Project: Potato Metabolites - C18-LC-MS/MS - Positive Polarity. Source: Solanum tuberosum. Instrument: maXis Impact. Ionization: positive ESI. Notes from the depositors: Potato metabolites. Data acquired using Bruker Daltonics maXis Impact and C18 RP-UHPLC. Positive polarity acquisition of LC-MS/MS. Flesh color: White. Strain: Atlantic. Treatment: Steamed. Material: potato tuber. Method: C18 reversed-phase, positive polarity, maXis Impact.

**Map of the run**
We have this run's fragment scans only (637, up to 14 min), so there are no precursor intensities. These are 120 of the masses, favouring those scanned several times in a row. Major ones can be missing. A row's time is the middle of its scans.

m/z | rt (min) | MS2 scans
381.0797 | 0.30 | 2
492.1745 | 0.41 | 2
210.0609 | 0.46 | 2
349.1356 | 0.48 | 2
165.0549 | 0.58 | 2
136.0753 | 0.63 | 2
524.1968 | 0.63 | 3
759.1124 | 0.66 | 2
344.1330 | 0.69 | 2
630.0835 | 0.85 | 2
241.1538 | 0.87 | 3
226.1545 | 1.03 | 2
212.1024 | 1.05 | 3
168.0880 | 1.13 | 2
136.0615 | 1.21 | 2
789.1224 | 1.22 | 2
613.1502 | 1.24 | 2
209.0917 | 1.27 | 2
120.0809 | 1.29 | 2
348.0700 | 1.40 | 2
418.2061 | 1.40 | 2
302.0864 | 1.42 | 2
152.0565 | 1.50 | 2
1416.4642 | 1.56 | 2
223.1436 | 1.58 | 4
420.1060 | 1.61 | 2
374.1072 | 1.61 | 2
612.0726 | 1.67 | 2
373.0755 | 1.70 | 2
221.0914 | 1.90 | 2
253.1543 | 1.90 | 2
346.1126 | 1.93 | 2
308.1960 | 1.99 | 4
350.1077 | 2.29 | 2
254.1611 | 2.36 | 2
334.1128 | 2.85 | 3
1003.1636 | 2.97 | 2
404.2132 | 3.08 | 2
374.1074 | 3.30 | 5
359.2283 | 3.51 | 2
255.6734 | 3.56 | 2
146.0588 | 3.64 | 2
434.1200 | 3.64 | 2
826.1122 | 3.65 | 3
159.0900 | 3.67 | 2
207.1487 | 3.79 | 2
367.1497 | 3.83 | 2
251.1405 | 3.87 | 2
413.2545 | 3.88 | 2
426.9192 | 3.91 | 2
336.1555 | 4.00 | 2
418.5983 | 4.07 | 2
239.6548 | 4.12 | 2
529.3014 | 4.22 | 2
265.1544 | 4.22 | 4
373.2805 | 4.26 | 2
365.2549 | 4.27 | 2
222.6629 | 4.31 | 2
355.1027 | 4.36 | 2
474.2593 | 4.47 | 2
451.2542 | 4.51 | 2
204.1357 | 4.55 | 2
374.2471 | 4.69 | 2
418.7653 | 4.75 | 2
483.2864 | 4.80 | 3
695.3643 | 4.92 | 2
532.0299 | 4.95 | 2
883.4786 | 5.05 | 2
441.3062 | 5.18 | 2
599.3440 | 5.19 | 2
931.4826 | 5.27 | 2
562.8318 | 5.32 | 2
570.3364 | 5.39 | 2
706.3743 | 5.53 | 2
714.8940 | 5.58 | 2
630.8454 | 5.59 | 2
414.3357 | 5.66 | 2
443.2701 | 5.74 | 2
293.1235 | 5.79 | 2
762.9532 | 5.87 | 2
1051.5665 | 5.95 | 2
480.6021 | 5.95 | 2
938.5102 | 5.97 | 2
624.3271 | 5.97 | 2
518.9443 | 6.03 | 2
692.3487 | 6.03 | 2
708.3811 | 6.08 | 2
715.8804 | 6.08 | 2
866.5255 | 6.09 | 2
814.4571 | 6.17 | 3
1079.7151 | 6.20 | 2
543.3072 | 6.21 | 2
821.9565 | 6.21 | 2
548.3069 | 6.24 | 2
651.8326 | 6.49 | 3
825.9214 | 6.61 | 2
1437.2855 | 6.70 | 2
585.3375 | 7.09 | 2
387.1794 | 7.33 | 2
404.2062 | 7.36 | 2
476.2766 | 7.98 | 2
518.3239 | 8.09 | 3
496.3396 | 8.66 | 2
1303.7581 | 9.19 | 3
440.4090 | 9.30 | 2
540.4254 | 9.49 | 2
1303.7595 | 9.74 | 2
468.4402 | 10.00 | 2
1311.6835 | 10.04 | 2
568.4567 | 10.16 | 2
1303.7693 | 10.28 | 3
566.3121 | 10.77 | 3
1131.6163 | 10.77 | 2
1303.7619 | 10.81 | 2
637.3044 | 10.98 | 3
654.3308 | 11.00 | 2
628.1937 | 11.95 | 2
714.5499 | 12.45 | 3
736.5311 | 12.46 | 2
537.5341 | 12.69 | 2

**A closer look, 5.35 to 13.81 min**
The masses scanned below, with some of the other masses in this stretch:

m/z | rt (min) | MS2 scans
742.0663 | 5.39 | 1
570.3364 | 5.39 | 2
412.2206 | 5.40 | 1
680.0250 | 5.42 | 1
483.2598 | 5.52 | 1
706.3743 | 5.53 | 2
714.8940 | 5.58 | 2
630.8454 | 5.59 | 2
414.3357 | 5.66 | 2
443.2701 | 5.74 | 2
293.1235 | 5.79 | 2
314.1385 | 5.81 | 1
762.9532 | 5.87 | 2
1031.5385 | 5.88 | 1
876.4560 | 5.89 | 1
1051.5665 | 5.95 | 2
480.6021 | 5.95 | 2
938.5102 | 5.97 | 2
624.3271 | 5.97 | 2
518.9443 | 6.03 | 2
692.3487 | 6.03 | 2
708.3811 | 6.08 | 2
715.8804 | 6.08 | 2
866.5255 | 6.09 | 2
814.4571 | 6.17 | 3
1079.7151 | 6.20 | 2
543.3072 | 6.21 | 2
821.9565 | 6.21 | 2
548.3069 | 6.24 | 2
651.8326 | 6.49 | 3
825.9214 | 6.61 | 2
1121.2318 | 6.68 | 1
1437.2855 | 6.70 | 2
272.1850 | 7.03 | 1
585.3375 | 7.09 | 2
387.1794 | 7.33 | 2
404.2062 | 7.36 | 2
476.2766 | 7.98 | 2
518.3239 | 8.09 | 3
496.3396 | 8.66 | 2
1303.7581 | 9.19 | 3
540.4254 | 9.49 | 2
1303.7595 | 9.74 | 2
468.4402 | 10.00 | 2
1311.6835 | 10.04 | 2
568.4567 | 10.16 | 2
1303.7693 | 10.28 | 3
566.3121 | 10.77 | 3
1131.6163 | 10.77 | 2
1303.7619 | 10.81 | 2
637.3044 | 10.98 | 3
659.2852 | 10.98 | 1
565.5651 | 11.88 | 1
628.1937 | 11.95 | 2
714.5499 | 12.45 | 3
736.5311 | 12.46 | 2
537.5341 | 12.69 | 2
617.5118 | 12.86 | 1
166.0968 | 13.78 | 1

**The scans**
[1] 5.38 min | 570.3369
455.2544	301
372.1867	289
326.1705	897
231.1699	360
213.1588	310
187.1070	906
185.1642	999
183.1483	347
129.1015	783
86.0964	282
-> Small ions: 86.0964 C5H12N+. No confident formula. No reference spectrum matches.

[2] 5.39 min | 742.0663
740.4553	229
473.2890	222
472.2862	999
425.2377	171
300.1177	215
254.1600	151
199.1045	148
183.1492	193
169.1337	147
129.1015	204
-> Small ions: 169.1337 C9H17N2O+. No confident formula. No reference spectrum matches.

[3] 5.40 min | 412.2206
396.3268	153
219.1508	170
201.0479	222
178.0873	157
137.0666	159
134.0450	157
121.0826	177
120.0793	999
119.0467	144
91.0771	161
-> No confident formula. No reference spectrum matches.

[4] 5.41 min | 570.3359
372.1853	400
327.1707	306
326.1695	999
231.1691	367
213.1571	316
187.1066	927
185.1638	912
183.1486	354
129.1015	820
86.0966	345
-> Small ions: 86.0966 C5H12N+. No confident formula. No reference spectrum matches.

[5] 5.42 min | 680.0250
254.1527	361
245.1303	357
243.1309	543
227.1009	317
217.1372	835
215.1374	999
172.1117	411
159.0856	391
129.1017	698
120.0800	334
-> Small ions: 172.1117 C12H14N+. No confident formula. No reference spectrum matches.

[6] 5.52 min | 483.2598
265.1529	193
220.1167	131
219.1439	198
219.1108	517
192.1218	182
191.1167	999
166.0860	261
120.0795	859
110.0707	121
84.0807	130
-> Ion C26H35N4O5+, likely [M+H]+ of C26H34N4O5; structure open. Confidence 0.92.
Ranked candidates for C26H34N4O5 [M+H]+:
CC(N)C(=O)NC(Cc1ccccc1)C(=O)NC(C(=O)NC(Cc1ccccc1)C(=O)O)C(C)C (in silico): 0.12
CC(NC(=O)C(N)Cc1ccccc1)C(=O)NC(C(=O)NC(Cc1ccccc1)C(=O)O)C(C)C (in silico): 0.06
none of these: 0.82
Peak formulas, by exact mass:
219.1439 = C8H19N4O3+
191.1167 = C11H15N2O+
166.0860 = C9H12NO2+
110.0707 = C5H8N3+
84.0807 = C5H10N+

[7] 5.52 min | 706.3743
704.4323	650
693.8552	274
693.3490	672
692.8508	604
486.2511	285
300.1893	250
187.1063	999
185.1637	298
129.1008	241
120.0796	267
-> No confident formula. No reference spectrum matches.

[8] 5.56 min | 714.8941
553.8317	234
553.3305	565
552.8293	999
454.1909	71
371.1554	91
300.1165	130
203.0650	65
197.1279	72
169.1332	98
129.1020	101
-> Small ions: 169.1332 C9H17N2O+. No confident formula. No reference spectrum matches.

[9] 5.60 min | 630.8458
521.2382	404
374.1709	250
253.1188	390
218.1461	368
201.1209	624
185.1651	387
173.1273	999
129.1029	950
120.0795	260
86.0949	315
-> No confident formula. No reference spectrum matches.

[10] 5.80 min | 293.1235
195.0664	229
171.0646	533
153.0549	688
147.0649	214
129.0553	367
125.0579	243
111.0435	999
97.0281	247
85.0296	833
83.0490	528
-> Composition C12H21O8+; not identified further. Confidence 1.00.
Peak formulas, by exact mass:
171.0646 = C8H11O4+
153.0549 = C8H9O3+
147.0649 = C6H11O4+
129.0553 = C6H9O3+
111.0435 = C6H7O2+
97.0281 = C5H5O2+
83.0490 = C5H7O+

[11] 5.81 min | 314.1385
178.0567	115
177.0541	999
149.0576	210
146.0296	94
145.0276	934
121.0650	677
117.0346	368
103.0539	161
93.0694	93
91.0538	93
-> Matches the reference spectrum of feruloyltyramine. Formula C18H19NO4, ion [M+H]+, structure COc1cc(C=CC(O)=NCCc2ccc(O)cc2)ccc1O. (Benzenoids > Phenols).
Peak formulas, by exact mass:
177.0541 = C10H9O3+
145.0276 = C9H5O2+
121.0650 = C8H9O+ from *CCc1ccc(O)cc1
103.0539 = C8H7+
93.0694 = C7H9+
91.0538 = C7H7+ benzyl/tropylium

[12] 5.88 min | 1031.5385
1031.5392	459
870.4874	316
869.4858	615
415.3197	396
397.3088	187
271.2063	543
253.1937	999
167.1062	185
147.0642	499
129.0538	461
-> Composition C51H83O21+; not identified further. Confidence 1.00.
Peak formulas, by exact mass:
1031.5392 = precursor
869.4858 = C45H73O16+
415.3197 = C27H43O3+
397.3088 = C27H41O2+
271.2063 = C19H27O+
253.1937 = C19H25+
167.1062 = C10H15O2+
147.0642 = C6H11O4+
129.0538 = C6H9O3+

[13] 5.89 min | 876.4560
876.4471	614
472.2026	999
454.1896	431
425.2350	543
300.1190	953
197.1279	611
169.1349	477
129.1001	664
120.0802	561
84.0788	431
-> No confident formula. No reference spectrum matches.

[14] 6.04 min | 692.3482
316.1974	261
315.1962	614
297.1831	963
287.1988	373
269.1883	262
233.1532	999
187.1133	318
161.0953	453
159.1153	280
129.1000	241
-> Ion C32H54NO15+, likely [M+NH4]+ of C32H50O15; structure open. Confidence 0.94. Class: Prenol lipids.
Peak formulas, by exact mass:
315.1962 = C20H27O3+
297.1831 = C20H25O2+
287.1988 = C19H27O2+
269.1883 = C19H25O+
233.1532 = C15H21O2+
161.0953 = C11H13O+

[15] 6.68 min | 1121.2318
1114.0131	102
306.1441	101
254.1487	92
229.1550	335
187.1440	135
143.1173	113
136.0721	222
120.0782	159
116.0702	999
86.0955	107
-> Small ions: 116.0702 C5H10NO2+. No confident formula. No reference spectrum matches.

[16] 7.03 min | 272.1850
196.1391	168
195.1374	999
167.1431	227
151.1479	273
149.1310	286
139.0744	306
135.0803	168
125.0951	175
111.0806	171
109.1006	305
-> Ion C14H26NO4+, likely [M+NH4]+ of C14H22O4; structure open. Confidence 0.96.
Peak formulas, by exact mass:
195.1374 = C12H19O2+
167.1431 = C11H19O+
151.1479 = C11H19+
139.0744 = C8H11O2+
135.0803 = C9H11O+
125.0951 = C8H13O+
111.0806 = C7H11O+
109.1006 = C8H13+

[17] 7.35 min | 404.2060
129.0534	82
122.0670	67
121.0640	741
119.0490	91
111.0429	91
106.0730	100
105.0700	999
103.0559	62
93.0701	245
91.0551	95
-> Ion C22H30NO6+, likely [M+NH4]+ of C22H26O6; structure open. Confidence 0.93.
Ranked candidates for C22H26O6 [M+NH4]+:
Cc1ccc(C2OC3COC(c4ccc(C)cc4)OC3C(C(O)CO)O2)cc1: 0.47
Cc1ccc(C2OCC(C(O)C(O)C3COC(c4ccc(C)cc4)O3)O2)cc1: 0.09
Cc1ccccc1C1OC2COC(c3ccccc3C)OC2C(C(O)CO)O1: 0.04
Cc1ccc(C2OCC(C3OC(c4ccc(C)cc4)OC3C(O)CO)O2)cc1: 0.03
none of these: 0.37
Peak formulas, by exact mass:
129.0534 = C6H9O3+
121.0640 = C8H9O+
119.0490 = C8H7O+
111.0429 = C6H7O2+
105.0700 = C8H9+
93.0701 = C7H9+

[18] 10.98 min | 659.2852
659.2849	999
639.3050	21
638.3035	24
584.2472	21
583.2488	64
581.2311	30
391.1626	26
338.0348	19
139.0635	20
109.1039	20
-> C32H36FN10O5+ fits the precursor's mass; [M+H]+ of C32H35FN10O5. Structure not assigned.
Peak formulas, by exact mass:
659.2849 = precursor
584.2472 = C30H32N8O5+•
583.2488 = C29H31N10O4+

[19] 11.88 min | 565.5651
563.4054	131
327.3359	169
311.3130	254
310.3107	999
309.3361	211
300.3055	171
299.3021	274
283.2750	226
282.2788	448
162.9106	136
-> Ion formula probably C36H73N2O2+. Confidence 0.69. Class: Fatty Acyls.
Ranked candidates for C36H72N2O2 [M+H]+:
N-[2-(hexadecanoylamino)ethyl]octadecanamide, CCCCCCCCCCCCCCCCCC(=O)NCCNC(=O)CCCCCCCCCCCCCCC: 0.21
N-[4-(hexadecanoylamino)butyl]hexadecanamide, CCCCCCCCCCCCCCCC(=O)NCCCCNC(=O)CCCCCCCCCCCCCCC: 0.07
none of these: 0.72
Peak formulas, by exact mass:
327.3359 = C20H43N2O+
310.3107 = C20H40NO+
283.2750 = C17H35N2O+
282.2788 = C18H36NO+

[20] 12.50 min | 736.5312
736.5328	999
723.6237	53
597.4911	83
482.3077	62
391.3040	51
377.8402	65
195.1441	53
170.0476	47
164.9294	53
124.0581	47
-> Ion formula probably C40H75NNaO9+. Another ion of the same compound would help confirm this.

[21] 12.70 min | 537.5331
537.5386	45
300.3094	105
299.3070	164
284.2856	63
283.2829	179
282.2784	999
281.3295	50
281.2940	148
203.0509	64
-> Tentatively N-[2-(hexadecanoylamino)ethyl]hexadecanamide, CCCCCCCCCCCCCCCC(=O)NCCNC(=O)CCCCCCCCCCCCCCC or a related isomer (C34H68N2O2, [M+H]+). A better scan would help confirm this. Confidence 0.70.
Peak formulas, by exact mass:
537.5386 = precursor
282.2784 = C18H36NO+
281.2940 = C18H37N2+

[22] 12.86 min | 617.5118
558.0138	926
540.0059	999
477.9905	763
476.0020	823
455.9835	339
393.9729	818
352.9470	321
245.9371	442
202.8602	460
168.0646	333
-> Reads as inorganic or metal-containing ion. Confidence 0.65.

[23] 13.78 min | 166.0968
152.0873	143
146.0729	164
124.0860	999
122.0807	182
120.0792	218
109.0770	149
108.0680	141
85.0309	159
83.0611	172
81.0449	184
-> Ion formula probably C8H12N3O+. A better scan would help confirm this.

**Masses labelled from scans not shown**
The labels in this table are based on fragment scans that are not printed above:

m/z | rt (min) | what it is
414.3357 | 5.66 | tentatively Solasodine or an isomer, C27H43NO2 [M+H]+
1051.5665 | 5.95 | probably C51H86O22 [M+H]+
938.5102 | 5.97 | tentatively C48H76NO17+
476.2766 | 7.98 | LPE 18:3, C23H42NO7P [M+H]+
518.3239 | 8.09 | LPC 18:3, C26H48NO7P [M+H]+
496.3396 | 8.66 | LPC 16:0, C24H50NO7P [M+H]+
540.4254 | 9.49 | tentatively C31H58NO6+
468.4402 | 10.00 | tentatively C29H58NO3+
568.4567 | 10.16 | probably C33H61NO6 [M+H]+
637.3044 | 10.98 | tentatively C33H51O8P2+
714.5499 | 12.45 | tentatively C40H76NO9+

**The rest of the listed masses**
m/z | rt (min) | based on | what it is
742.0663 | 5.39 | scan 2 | unassigned
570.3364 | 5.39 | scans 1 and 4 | unassigned
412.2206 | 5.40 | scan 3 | unassigned
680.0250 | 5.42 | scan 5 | unassigned
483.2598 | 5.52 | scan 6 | probably C26H34N4O5 [M+H]+
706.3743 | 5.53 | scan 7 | unassigned
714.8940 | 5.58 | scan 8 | unassigned
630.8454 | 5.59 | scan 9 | unassigned
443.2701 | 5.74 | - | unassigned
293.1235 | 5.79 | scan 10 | C12H21O8+
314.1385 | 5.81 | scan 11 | putatively feruloyltyramine, C18H19NO4 [M+H]+
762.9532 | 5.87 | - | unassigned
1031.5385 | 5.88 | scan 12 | C51H83O21+
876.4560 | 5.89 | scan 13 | unassigned
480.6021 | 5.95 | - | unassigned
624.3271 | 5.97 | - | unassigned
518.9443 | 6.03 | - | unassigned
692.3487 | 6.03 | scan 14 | probably C32H50O15 [M+NH4]+
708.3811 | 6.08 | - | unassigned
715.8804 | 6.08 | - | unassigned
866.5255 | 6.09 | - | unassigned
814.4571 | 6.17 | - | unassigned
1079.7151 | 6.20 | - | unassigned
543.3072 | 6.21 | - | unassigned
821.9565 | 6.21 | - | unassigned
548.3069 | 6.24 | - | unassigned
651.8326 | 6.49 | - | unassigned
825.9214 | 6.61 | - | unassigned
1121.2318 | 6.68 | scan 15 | unassigned
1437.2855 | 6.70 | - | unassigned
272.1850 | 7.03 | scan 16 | probably C14H22O4 [M+NH4]+
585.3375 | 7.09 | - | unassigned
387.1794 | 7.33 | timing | probably [M+H]+ of the molecule that gives 404.2062 (C22H26O6)
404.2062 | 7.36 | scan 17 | probably C22H26O6 [M+NH4]+
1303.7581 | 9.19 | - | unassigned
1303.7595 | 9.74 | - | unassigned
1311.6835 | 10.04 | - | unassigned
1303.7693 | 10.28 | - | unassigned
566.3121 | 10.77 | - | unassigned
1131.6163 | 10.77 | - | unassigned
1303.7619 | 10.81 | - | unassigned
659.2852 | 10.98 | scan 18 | probably C32H35FN10O5 [M+H]+
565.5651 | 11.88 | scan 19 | tentatively C36H73N2O2+
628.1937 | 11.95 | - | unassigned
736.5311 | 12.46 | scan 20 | tentatively C40H75NNaO9+
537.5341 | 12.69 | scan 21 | tentatively N-[2-(hexadecanoylamino)ethyl]hexadecanamide or an isomer, C34H68N2O2 [M+H]+, usually a lab contaminant
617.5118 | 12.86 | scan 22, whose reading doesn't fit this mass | unassigned
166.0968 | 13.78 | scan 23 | tentatively C8H12N3O+

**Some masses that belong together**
- At 7.36 min, 2 masses probably come from one molecule, C22H26O6: 404.2062 [M+NH4]+ and 387.1794 [M+H]+.